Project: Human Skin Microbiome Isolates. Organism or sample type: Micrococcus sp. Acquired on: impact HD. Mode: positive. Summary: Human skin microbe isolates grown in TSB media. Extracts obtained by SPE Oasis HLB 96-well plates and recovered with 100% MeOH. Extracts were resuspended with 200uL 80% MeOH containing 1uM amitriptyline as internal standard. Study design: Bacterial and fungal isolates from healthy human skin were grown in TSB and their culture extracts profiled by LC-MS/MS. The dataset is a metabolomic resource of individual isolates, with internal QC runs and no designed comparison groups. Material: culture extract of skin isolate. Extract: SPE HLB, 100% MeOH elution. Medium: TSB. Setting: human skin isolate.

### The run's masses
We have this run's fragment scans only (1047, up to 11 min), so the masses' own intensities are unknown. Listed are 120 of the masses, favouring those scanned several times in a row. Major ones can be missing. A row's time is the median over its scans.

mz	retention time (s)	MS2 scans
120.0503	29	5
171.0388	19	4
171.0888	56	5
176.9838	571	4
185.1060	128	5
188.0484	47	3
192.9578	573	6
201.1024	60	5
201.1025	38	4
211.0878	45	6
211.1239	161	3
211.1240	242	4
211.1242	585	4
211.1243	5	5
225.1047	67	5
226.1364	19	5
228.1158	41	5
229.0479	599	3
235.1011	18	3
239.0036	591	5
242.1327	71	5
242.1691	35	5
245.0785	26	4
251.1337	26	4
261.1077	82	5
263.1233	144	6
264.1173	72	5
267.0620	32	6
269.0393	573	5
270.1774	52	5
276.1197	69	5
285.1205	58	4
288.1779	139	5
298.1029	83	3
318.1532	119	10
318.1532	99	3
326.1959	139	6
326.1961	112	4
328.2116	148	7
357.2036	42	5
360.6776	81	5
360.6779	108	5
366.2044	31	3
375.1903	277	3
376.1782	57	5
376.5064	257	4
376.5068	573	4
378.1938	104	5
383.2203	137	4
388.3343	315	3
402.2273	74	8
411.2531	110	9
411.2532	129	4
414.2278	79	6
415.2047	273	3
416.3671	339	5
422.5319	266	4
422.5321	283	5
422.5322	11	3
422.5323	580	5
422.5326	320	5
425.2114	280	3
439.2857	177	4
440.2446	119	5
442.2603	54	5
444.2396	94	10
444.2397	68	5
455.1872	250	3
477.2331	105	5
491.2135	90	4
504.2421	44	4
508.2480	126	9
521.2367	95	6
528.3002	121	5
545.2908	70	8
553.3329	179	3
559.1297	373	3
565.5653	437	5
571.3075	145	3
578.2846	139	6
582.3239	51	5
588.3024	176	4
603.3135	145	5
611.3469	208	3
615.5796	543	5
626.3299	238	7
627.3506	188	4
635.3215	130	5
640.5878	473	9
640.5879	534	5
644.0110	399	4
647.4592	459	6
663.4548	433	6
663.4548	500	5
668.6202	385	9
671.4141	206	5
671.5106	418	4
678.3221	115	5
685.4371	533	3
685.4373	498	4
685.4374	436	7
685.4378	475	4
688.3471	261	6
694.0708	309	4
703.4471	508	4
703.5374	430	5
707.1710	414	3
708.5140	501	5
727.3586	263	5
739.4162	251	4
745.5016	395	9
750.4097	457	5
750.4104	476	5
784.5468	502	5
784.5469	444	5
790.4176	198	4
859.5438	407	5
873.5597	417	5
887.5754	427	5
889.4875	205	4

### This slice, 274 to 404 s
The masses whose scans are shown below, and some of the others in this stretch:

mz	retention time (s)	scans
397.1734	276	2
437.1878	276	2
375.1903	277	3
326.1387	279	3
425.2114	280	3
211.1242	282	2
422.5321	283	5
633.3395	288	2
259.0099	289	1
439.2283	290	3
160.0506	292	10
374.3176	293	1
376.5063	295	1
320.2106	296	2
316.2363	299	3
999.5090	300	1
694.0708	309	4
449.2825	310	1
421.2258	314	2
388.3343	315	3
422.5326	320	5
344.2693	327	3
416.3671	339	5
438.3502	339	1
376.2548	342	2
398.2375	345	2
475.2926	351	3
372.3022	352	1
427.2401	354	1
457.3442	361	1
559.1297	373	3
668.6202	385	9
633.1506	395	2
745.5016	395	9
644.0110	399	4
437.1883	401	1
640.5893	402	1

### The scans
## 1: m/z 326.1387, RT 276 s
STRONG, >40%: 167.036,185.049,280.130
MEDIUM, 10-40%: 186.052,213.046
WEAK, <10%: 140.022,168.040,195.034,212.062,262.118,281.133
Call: Likely formula C19H19NO4 ([M+H]+, ion C19H20NO4+).

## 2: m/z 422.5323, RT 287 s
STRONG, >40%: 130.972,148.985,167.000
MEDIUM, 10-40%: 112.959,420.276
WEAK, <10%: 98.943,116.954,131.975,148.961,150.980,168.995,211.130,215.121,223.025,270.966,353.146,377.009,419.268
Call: Reads as inorganic or metal-containing ion. (p = 0.80)

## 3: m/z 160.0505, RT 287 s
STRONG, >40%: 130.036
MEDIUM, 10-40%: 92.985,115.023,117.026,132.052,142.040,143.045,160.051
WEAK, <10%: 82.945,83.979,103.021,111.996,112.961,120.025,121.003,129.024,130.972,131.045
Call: Mass differences fit H2O to 142.040. Formula: undetermined. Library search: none.

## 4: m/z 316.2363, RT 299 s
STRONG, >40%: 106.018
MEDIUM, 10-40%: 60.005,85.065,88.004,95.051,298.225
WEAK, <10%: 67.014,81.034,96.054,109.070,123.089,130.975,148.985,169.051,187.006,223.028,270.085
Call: Mass differences fit H2O to 298.225. Fragments with one fitting formula: 85.065 C5H9O+, 81.034 C5H5O+. Formula: undetermined. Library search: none.

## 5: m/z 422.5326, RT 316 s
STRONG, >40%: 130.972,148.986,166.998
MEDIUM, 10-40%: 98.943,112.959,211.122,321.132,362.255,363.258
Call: Reads as inorganic or metal-containing ion. This scan alone may not settle the call. (p = 0.78)

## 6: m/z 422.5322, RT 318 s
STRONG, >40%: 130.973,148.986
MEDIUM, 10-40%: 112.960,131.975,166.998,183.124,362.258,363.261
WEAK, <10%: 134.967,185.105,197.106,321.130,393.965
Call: Reads as inorganic or metal-containing ion. This scan alone may not settle the call. (p = 0.78)

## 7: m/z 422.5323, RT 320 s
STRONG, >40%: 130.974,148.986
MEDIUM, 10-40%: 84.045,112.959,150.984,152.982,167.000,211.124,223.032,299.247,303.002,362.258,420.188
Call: Reads as inorganic or metal-containing ion. This scan alone may not settle the call. (p = 0.78)

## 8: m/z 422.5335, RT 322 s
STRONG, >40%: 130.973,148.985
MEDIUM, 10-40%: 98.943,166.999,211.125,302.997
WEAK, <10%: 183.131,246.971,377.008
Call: Reads as inorganic or metal-containing ion. (p = 0.80)

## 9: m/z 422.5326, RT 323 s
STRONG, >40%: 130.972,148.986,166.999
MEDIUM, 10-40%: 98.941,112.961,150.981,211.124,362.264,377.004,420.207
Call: Reads as inorganic or metal-containing ion. (p = 0.80)

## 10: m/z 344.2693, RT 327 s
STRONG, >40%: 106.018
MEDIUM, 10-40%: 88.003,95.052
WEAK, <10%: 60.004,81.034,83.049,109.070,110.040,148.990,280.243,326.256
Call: Fragments with one fitting formula: 83.049 C5H7O+, 81.034 C5H5O+. Formula: undetermined. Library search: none.

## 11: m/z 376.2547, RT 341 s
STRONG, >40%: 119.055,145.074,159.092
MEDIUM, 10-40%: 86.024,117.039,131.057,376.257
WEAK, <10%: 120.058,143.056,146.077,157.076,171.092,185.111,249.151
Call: Fragments with one fitting formula: 159.092 C10H11N2+, 157.076 C10H9N2+. Commonly read as 159.092 (tryptophan immonium), though other structures fit. Formula: undetermined. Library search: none.

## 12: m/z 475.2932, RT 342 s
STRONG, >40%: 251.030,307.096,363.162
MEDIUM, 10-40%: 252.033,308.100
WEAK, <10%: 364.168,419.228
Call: Tentative composition C26H35N8O+. This ion alone may not settle the call. Some main peaks are unassigned, so the spectrum may be mixed.

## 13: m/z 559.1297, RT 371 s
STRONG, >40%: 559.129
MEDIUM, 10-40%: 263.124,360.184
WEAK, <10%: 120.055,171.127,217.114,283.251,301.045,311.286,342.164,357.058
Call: Tentative composition C26H25ClN6NaO3S+. This scan alone may not settle the call.

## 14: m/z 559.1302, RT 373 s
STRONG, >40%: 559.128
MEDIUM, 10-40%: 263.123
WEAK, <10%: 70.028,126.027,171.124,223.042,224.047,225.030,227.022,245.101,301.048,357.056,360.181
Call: Tentative composition C26H25ClN6NaO3S+. This scan alone may not settle the call. (p = 0.69).
Peak formulas, by exact mass:
- 171.124 = C7H15N4O+
- 245.101 = C10H14N4NaO2+
- 559.128 = C26H25ClN6NaO3S+ precursor
Ranked candidates for C26H25ClN6O3S [M+Na]+:
- 8% N#CCCN(C1CCCC1)S(=O)(=O)c1ccc(Nc2ncc3c(n2)-c2ccc(Cl)cc2NC(=O)C3)cc1
- 3% [C-]#[N+]CCN(C1CCCC1)S(=O)(=O)c1ccc(Nc2ncc3c(n2)-c2ccc(Cl)cc2NC(=O)C3)cc1
- 89% not listed

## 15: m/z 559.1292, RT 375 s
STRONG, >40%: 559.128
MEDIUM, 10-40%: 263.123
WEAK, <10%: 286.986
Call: Tentative composition C26H25ClN6NaO3S+. This scan alone may not settle the call.

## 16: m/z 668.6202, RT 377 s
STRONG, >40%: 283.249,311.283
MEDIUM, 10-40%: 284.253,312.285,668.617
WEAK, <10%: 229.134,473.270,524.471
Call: Tentative composition C41H82NO5+. This scan alone may not settle the call.

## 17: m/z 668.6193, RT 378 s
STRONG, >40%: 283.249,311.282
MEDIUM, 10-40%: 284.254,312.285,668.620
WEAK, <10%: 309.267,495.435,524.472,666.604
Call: Tentative composition C41H82NO5+. This scan alone may not settle the call.

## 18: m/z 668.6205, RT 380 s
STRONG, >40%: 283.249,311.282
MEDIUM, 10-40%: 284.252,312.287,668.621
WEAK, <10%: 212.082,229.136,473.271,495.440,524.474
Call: Tentative composition C41H82NO5+. This scan alone may not settle the call.

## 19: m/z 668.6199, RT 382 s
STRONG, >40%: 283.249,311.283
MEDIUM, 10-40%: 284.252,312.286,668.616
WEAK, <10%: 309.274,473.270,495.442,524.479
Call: Tentative composition C41H82NO5+. This scan alone may not settle the call.

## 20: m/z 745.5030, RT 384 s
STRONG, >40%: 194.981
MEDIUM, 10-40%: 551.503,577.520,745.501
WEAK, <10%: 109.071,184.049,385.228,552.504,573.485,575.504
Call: Tentative composition C40H74O10P+. The call may need more than this one scan. Some main peaks are unassigned, so the spectrum may be mixed.

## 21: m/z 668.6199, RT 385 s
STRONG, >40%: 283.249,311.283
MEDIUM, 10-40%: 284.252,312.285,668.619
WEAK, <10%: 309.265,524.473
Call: Tentative composition C41H82NO5+. This scan alone may not settle the call.

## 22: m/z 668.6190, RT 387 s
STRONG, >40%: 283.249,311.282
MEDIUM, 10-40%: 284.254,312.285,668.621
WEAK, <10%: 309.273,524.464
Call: Tentative composition C41H82NO5+. This scan alone may not settle the call.

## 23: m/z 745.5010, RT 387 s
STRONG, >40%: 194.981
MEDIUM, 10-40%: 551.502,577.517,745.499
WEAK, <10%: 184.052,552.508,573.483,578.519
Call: Tentative composition C38H75NaO10P+.
Peak formulas, by exact mass:
- 577.517 = C35H70NaO4+
- 745.499 = C38H75NaO10P+ precursor

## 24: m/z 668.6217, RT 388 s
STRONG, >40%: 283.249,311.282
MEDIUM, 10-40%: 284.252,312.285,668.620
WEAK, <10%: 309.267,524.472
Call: Tentative composition C41H82NO5+. This scan alone may not settle the call.

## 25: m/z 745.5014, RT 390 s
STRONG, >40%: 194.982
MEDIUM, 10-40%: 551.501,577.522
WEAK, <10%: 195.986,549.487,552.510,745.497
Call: Tentative composition C38H75NaO10P+.
Peak formulas, by exact mass:
- 551.501 = C33H68NaO4+
- 745.497 = C38H75NaO10P+ precursor

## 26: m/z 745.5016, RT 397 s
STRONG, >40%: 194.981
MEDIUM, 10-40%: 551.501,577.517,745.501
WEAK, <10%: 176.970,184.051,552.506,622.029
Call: Tentative composition C38H75NaO10P+.
Peak formulas, by exact mass:
- 551.501 = C33H68NaO4+
- 745.501 = C38H75NaO10P+ precursor

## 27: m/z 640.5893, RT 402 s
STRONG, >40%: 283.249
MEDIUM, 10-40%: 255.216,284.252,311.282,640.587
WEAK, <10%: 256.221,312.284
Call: Tentative composition C39H78NO5+.

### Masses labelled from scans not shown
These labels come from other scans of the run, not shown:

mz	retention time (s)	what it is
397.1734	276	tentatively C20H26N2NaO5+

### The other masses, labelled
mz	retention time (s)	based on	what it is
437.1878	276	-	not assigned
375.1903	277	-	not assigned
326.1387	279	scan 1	probably C19H19NO4 [M+H]+
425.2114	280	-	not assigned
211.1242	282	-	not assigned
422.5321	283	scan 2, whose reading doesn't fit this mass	not assigned
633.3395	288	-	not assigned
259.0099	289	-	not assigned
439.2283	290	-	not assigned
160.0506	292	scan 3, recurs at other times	not assigned (perhaps background, or a peak's tail)
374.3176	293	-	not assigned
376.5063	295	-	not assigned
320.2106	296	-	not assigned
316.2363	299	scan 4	not assigned
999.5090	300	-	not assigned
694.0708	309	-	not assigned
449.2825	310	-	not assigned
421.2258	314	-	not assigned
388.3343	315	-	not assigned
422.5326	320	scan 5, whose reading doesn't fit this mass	not assigned
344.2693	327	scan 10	not assigned
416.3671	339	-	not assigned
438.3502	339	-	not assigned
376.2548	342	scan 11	not assigned
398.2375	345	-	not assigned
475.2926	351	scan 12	tentatively C26H35N8O+ (the spectrum may be mixed)
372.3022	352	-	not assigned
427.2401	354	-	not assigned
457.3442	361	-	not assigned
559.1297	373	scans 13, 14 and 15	tentatively C26H25ClN6NaO3S+
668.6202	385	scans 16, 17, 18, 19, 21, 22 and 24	tentatively C41H82NO5+
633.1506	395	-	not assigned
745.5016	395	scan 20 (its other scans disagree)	tentatively C40H74O10P+ (the spectrum may be mixed)
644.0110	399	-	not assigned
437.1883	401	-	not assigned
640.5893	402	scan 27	tentatively C39H78NO5+